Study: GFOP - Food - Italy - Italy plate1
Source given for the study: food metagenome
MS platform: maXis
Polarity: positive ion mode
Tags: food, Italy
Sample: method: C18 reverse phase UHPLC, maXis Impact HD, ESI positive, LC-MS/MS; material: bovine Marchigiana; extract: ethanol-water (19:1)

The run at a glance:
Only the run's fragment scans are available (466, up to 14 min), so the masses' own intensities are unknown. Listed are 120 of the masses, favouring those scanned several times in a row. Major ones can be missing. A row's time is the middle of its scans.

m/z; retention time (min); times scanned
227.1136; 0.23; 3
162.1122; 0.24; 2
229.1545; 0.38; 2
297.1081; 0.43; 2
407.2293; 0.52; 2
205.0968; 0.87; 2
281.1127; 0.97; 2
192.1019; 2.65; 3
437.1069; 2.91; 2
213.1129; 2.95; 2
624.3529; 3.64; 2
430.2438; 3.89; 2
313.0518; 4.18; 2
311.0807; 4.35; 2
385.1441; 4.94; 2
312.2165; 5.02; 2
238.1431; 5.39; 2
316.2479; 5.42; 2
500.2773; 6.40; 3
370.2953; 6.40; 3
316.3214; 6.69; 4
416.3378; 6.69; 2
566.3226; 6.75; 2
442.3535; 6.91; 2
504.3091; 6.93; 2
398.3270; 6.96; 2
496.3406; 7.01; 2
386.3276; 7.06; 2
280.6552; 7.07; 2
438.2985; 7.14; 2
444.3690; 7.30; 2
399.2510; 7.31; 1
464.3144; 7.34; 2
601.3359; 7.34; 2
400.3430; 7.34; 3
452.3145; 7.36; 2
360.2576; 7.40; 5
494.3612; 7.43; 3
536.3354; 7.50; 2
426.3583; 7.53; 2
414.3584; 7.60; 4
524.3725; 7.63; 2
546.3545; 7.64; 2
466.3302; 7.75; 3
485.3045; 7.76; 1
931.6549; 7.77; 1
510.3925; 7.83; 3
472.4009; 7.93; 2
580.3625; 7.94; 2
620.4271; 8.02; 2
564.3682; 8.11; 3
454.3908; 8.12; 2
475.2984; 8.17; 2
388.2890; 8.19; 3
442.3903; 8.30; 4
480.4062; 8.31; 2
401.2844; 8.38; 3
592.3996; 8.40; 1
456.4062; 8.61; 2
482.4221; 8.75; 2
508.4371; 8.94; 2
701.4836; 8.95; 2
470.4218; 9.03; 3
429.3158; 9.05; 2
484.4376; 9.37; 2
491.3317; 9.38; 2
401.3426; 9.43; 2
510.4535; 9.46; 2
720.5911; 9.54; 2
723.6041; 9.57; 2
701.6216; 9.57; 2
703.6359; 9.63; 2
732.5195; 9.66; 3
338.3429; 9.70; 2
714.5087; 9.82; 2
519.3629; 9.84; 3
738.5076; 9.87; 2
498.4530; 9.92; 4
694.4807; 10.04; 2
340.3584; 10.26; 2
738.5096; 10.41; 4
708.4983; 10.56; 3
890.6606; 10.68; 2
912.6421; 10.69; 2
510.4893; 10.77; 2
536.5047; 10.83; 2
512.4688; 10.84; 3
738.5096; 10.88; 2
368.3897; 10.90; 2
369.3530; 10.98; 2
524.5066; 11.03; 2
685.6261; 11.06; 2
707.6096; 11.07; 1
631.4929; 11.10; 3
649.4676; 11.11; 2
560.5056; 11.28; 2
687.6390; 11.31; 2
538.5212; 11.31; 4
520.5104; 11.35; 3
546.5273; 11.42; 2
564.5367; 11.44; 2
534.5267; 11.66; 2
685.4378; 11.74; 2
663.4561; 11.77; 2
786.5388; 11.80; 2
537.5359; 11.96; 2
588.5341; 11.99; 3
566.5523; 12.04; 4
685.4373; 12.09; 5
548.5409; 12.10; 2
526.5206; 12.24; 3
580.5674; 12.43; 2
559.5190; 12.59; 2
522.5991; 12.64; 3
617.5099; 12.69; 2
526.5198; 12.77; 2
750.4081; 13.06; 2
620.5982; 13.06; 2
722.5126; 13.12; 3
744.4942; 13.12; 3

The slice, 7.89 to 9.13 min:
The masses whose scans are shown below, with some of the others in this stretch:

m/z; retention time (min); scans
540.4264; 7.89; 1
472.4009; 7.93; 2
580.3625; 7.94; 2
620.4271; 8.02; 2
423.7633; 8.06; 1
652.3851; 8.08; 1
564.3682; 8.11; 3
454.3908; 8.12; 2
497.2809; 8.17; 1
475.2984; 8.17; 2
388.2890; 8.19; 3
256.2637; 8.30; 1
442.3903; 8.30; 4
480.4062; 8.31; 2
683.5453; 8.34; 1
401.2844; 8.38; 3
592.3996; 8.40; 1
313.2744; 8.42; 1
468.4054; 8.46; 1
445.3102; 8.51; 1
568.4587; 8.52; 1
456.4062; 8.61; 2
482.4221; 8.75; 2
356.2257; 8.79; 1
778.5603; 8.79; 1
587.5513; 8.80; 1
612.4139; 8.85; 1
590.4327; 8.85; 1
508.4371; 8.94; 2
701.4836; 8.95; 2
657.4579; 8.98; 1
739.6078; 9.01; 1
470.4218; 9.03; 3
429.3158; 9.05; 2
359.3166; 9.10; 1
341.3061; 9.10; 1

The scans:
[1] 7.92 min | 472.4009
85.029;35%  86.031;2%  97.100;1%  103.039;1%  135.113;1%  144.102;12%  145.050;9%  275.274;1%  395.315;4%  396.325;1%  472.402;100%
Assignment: CAR 20:0;O, C27H53NO5, [M+H]+; acylcarnitine by its class-specific fragments.
Peaks:
- 85.029 C4H5O2+
- 103.039 C4H7O3+
- 144.102 C7H14NO2+
- 145.050 C6H9O4+
- 395.315 C24H43O4+
- 472.402 C27H54NO5+ (precursor)

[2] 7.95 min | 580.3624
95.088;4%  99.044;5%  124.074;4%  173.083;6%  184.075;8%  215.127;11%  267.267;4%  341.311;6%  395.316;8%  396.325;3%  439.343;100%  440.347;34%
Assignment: Ion formula C28H55NO9P+; adduct and structure open. Estimated probability 0.98.
Peaks:
- 99.044 C5H7O2+
- 215.127 C11H19O4+
- 267.267 C18H35O+
- 395.316 C24H43O4+
- 439.343 C26H47O5+

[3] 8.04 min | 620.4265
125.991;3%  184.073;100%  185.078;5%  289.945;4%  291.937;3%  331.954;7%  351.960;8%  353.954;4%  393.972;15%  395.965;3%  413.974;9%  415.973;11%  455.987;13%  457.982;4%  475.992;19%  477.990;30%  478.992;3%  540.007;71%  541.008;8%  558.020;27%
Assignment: Lipid: PC 24:1 (C32H62NO8P, [M+H]+).

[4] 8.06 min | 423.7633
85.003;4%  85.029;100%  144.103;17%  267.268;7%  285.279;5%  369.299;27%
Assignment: Fragments with one fitting formula: 144.103 C7H14NO2+, 85.029 C4H5O2+. Formula: undetermined. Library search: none.

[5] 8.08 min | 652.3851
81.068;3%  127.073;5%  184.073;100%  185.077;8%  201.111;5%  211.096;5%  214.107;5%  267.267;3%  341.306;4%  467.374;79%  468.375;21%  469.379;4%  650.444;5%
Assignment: C31H59NO11P+; most likely C31H58NO11P as [M+H]+. No structure assigned. Estimated probability 0.84.
Peaks:
- 201.111 C10H17O4+
- 211.096 C11H15O4+
- 214.107 C10H16NO4+
- 341.306 C21H41O3+
- 467.374 C28H51O5+

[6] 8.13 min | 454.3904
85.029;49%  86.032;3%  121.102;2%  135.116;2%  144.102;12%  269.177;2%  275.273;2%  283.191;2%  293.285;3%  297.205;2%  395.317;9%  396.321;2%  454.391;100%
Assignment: CAR 20:1, C27H51NO4, [M+H]+; acylcarnitine by its class-specific fragments.
Peaks:
- 85.029 C4H5O2+
- 144.102 C7H14NO2+
- 283.191 C16H27O4+
- 293.285 C20H37O+
- 395.317 C24H43O4+ (loss of C3H9N)
- 454.391 C27H52NO4+ (precursor)

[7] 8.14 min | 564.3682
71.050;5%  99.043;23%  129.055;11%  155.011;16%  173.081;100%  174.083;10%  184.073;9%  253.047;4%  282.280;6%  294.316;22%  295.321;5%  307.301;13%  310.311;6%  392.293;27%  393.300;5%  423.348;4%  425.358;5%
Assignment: C28H55NO8P+; most likely C28H54NO8P as [M+H]+. No structure assigned. Estimated probability 0.94. Class: Glycerophospholipids.
Peaks:
- 71.050 C4H7O+
- 99.043 C5H7O2+
- 129.055 C6H9O3+
- 155.011 C3H8O5P+
- 173.081 C8H13O4+
- 253.047 C8H14O7P+
- 282.280 C18H36NO+
- 294.316 C20H40N+
- 307.301 C21H39O+
- 310.311 C20H40NO+
- 392.293 C20H43NO4P+
- 393.300 C24H41O4+
- 423.348 C26H47O4+

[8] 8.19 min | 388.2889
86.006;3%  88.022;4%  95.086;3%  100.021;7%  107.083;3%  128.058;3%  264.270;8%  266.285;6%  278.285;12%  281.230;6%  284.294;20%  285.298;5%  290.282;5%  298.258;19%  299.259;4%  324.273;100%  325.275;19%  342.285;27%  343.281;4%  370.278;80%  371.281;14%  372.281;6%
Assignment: C21H42NO3S+; most likely C21H41NO3S as [M+H]+. No structure assigned. Estimated probability 0.88.
Peaks:
- 88.022 C3H6NS+
- 100.021 C4H6NS+
- 264.270 C18H34N+
- 266.285 C18H36N+
- 278.285 C19H36N+
- 281.230 C18H33S+
- 284.294 C18H38NO+
- 298.258 C18H36NS+ (loss of C3H6O3)
- 324.273 C20H38NS+ (loss of CH2O2 + H2O)
- 342.285 C20H40NOS+ (loss of CH2O2)
- 370.278 C21H40NO2S+ (loss of H2O)

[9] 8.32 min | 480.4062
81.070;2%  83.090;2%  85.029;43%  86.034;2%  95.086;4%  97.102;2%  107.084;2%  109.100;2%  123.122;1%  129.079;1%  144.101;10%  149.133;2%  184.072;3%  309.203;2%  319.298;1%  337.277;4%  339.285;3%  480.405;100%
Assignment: Ion formula C29H54NO4+; adduct and structure open. Estimated probability 0.96. Class: Fatty Acyls. A better scan would help confirm this.
Peaks:
- 81.070 C6H9+
- 85.029 C4H5O2+
- 95.086 C7H11+
- 480.405 C29H54NO4+ (precursor)

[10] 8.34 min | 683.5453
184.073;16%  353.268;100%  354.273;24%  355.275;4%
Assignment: Ion formula C38H76NaO8+; adduct and structure open. Estimated probability 0.95.

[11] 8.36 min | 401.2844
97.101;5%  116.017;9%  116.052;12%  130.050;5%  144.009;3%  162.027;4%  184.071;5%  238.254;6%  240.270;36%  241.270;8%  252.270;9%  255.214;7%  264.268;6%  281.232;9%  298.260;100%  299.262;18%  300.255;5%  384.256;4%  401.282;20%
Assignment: C21H41N2O3S+; most likely C21H40N2O3S as [M+H]+. No structure assigned. Estimated probability 0.82. Class: Carboxylic acids and derivatives.
Structure candidates for C21H40N2O3S [M+H]+, most likely first:
- CCCCCCCCCCCCCCCC1NC(C(=O)NCC(=O)O)CS1 (in silico) (0.18)
- none of these (0.82)
Peaks:
- 97.101 C7H13+
- 116.017 C4H6NOS+
- 116.052 C5H10NS+
- 130.050 C5H8NO3+
- 238.254 C16H32N+
- 240.270 C16H34N+
- 252.270 C17H34N+
- 255.214 C16H31S+
- 264.268 C18H34N+
- 300.255 C17H34NO3+
- 384.256 C21H38NO3S+ (loss of NH3)
- 401.282 C21H41N2O3S+ (precursor)

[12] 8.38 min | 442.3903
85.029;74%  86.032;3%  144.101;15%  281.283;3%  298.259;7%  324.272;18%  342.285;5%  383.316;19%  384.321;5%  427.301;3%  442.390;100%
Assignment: Level 3: CAR 19:0 | C26H51NO4 | [M+H]+.
Peaks:
- 85.029 C4H5O2+
- 144.101 C7H14NO2+
- 383.316 C23H43O4+ (loss of C3H9N)
- 442.390 C26H52NO4+ (precursor)

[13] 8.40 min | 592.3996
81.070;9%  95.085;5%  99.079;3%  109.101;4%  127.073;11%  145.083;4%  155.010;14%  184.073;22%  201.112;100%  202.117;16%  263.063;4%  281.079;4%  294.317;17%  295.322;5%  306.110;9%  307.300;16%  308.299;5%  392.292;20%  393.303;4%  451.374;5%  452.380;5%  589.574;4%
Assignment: Ion formula C30H59NO8P+; adduct and structure open. Estimated probability 0.93. Class: Glycerophospholipids.
Peaks:
- 81.070 C6H9+
- 95.085 C7H11+
- 155.010 C3H8O5P+
- 201.112 C10H17O4+
- 294.317 C20H40N+
- 306.110 C12H21NO6P+
- 307.300 C21H39O+
- 392.292 C20H43NO4P+

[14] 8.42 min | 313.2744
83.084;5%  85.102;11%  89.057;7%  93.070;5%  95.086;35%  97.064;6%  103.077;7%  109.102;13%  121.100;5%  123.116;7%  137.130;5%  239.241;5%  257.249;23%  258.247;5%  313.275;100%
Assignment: A weak lead: MG 16:0, C19H38O4, [M+H-H2O]+. Estimated probability 0.69.
Peaks:
- 85.102 C6H13+
- 93.070 C7H9+
- 95.086 C7H11+
- 97.064 C6H9O+
- 103.077 C5H11O2+
- 109.102 C8H13+
- 123.116 C9H15+
- 257.249 C16H33O2+ (loss of C3H4O)
- 313.275 C19H37O3+ (precursor)

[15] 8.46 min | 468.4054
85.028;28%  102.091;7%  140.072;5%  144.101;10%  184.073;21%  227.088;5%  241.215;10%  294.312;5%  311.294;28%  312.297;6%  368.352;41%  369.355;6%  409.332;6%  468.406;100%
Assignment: acylcarnitine; CAR 21:1; C28H53NO4; [M+H]+.
Peaks:
- 85.028 C4H5O2+
- 102.091 C5H12NO+
- 144.101 C7H14NO2+
- 241.215 C15H29O2+
- 311.294 C20H39O2+
- 368.352 C23H46NO2+
- 409.332 C25H45O4+ (loss of C3H9N)
- 468.406 C28H54NO4+ (precursor)

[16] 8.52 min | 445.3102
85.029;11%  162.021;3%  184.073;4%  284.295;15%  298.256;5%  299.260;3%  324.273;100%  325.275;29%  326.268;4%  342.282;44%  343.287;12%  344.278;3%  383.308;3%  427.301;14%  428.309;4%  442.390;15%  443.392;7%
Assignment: Precursor loses H2O to 427.301. Fragments with one fitting formula: 85.029 C4H5O2+. Ranked ion formulas (unconfirmed): C23H45N2O4S+ 0.19. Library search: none.

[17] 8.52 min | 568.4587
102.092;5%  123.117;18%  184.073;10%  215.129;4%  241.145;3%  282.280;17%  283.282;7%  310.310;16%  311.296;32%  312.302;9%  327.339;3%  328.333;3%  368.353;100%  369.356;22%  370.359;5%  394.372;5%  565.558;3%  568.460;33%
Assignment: C33H62NO6+; most likely C33H61NO6 as [M+H]+. No structure assigned. Estimated probability 0.82.
Structure candidates for C33H61NO6 [M+H]+, most likely first:
- CCCCCCCCCCCCCCCCCC(=O)OCCN1C(C)(C)CC(OC(=O)CCC(=O)O)CC1(C)C (in silico) (0.21)
- none of these (0.79)
Peaks:
- 102.092 C5H12NO+
- 123.117 C9H15+
- 215.129 C11H19O4+
- 282.280 C18H36NO+
- 310.310 C20H40NO+
- 311.296 C20H39O2+
- 368.353 C23H46NO2+
- 568.460 C33H62NO6+ (precursor)

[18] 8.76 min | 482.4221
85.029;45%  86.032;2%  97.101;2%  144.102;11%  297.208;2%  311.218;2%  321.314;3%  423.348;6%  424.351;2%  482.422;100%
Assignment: [M+H]+ of CAR 22:1, C29H55NO4 (rule-based lipid annotation).
Peaks:
- 85.029 C4H5O2+
- 144.102 C7H14NO2+
- 297.208 C17H29O4+
- 321.314 C22H41O+
- 423.348 C26H47O4+ (loss of C3H9N)
- 482.422 C29H56NO4+ (precursor)

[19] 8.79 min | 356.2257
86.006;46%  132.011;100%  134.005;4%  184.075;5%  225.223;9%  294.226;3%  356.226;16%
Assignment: Ranked ion formulas (unconfirmed): C19H34NO3S+ 0.61. If right, neutral C19H33NO3S, [M+H]+. Under C19H34NO3S+: fragments: 132.011 C4H6NO2S+, 86.006 C3H4NS+. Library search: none.

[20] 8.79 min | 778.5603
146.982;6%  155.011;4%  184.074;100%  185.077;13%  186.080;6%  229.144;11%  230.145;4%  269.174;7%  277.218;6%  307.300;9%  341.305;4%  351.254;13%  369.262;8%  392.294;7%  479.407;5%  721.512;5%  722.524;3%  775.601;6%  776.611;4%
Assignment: Likely the lipid PE O-36:2;O3 (C41H80NO10P, [M+H]+). Estimated probability 0.73.
Peaks:
- 155.011 C3H8O5P+
- 229.144 C12H21O4+
- 269.174 C15H25O4+
- 277.218 C18H29O2+
- 307.300 C21H39O+
- 341.305 C21H41O3+
- 351.254 C21H35O4+
- 369.262 C21H37O5+
- 479.407 C30H55O4+

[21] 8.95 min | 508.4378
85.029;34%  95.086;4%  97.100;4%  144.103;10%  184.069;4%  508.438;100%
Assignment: Tentative composition C31H58NO4+. Estimated probability 0.82. Class: Fatty Acyls.
Peaks:
- 85.029 C4H5O2+
- 95.086 C7H11+
- 97.100 C7H13+
- 144.103 C7H14NO2+
- 508.438 C31H58NO4+ (precursor)

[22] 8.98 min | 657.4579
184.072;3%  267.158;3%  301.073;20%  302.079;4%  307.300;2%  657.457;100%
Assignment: Tentative composition C34H66NaO10+. This ion alone may not settle the call.

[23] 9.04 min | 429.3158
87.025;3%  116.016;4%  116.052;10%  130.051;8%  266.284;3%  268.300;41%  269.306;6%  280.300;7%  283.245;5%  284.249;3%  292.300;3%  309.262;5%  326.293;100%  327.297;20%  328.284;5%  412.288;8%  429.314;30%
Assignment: C23H45N2O3S+; most likely C23H44N2O3S as [M+H]+. No structure assigned. Estimated probability 0.76.
Structure candidates for C23H44N2O3S [M+H]+, most likely first:
- CCCCCCCCCCCCCCCCCC1NC(C(=O)NCC(=O)O)CS1 (in silico) (0.10)
- CCCCCCCCC=CCCCCCCCCNC(CS)C(=O)NCC(=O)O (in silico) (0.07)
- none of these (0.83)
Peaks:
- 116.052 C5H10NS+
- 130.051 C5H8NO3+
- 268.300 C18H38N+
- 280.300 C19H38N+
- 283.245 C18H35S+
- 309.262 C20H37S+
- 328.284 C19H38NO3+
- 412.288 C23H42NO3S+ (loss of NH3)
- 429.314 C23H45N2O3S+ (precursor)

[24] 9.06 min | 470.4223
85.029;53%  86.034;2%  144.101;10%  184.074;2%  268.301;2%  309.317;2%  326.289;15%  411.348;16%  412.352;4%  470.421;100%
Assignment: Level 3: CAR 21:0 | C28H55NO4 | [M+H]+.
Peaks:
- 85.029 C4H5O2+
- 144.101 C7H14NO2+
- 411.348 C25H47O4+ (loss of C3H9N)
- 470.421 C28H56NO4+ (precursor)

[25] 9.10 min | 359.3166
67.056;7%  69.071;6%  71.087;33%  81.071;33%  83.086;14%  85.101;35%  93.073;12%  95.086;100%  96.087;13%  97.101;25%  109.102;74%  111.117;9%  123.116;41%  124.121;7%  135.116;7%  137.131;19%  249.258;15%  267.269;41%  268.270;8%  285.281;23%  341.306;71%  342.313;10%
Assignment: C21H42O4, [M+H]+: MG 18:0 or an isomer (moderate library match). The spectrum gives chain length, not branching or attachment site. Class: monoacylglycerol.
Peaks:
- 69.071 C5H9+
- 71.087 C5H11+
- 81.071 C6H9+
- 83.086 C6H11+
- 85.101 C6H13+
- 95.086 C7H11+
- 97.101 C7H13+
- 109.102 C8H13+
- 111.117 C8H15+
- 123.116 C9H15+
- 135.116 C10H15+
- 137.131 C10H17+
- 249.258 C18H33+
- 267.269 C18H35O+ (loss of C3H8O3)
- 285.281 C18H37O2+ (loss of C3H6O2)
- 341.306 C21H41O3+ (loss of H2O)

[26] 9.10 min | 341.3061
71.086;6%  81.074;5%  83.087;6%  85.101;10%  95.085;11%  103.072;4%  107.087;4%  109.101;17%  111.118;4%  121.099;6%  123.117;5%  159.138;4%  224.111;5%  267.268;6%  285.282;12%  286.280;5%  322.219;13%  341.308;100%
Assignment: Elutes with scan 25, and the two masses fit one molecule, C21H42O4, as [M+H]+ there and [M+H-H2O]+ here. From this scan alone: Fragments with one fitting formula: 123.117 C9H15+, 109.101 C8H13+, 95.085 C7H11+, 85.101 C6H13+, 71.086 C5H11+. Formula: undetermined. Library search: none.

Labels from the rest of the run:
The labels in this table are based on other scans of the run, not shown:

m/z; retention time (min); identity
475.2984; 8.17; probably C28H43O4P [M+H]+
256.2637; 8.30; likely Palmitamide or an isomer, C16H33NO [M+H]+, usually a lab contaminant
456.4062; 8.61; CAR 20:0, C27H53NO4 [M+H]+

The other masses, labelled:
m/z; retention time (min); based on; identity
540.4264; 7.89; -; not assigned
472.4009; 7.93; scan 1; CAR 20:0;O, C27H53NO5 [M+H]+
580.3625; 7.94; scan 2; C28H55NO9P+
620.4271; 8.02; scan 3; PC 24:1, C32H62NO8P [M+H]+
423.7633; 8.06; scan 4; not assigned
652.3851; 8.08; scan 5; probably C31H58NO11P [M+H]+
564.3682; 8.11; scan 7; probably C28H54NO8P [M+H]+
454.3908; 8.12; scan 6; CAR 20:1, C27H51NO4 [M+H]+
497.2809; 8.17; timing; probably [M+Na]+ of the molecule that gives 475.2984 (C28H43O4P)
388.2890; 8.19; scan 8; probably C21H41NO3S [M+H]+
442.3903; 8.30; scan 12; CAR 19:0, C26H51NO4 [M+H]+
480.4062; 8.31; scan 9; probably C29H54NO4+
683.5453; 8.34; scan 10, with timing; probably [2M+Na]+ of the molecule that gives 313.2744 (tentatively MG 16:0)
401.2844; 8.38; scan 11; probably C21H40N2O3S [M+H]+
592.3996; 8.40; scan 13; C30H59NO8P+
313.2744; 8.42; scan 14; tentatively MG 16:0, C19H38O4 [M+H-H2O]+
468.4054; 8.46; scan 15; CAR 21:1, C28H53NO4 [M+H]+
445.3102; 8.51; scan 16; not assigned
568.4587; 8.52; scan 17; probably C33H61NO6 [M+H]+
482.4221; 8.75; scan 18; CAR 22:1, C29H55NO4 [M+H]+
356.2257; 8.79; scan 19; not assigned
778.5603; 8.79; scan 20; likely PE O-36:2;O3, C41H80NO10P [M+H]+
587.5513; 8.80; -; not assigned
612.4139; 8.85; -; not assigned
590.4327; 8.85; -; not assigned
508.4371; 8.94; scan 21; tentatively C31H58NO4+
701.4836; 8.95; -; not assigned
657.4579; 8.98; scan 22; tentatively C34H66NaO10+
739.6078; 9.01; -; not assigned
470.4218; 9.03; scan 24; CAR 21:0, C28H55NO4 [M+H]+
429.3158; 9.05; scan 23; probably C23H44N2O3S [M+H]+
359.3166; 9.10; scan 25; tentatively MG 18:0 or an isomer, C21H42O4 [M+H]+
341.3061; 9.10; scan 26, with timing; probably [M+H-H2O]+ of the molecule that gives 359.3166 (tentatively MG 18:0 or an isomer)

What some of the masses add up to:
- At 8.17 min, 2 masses probably come from one molecule, C28H43O4P: 475.2984 [M+H]+ and 497.2809 [M+Na]+.
- At 8.42 min, 2 masses probably come from one molecule, tentatively MG 16:0 (C19H38O4): 313.2744 [M+H-H2O]+ and 683.5453 [2M+Na]+.
- At 9.10 min, 2 masses probably come from one molecule, tentatively MG 18:0 or an isomer (C21H42O4): 359.3166 [M+H]+ and 341.3061 [M+H-H2O]+.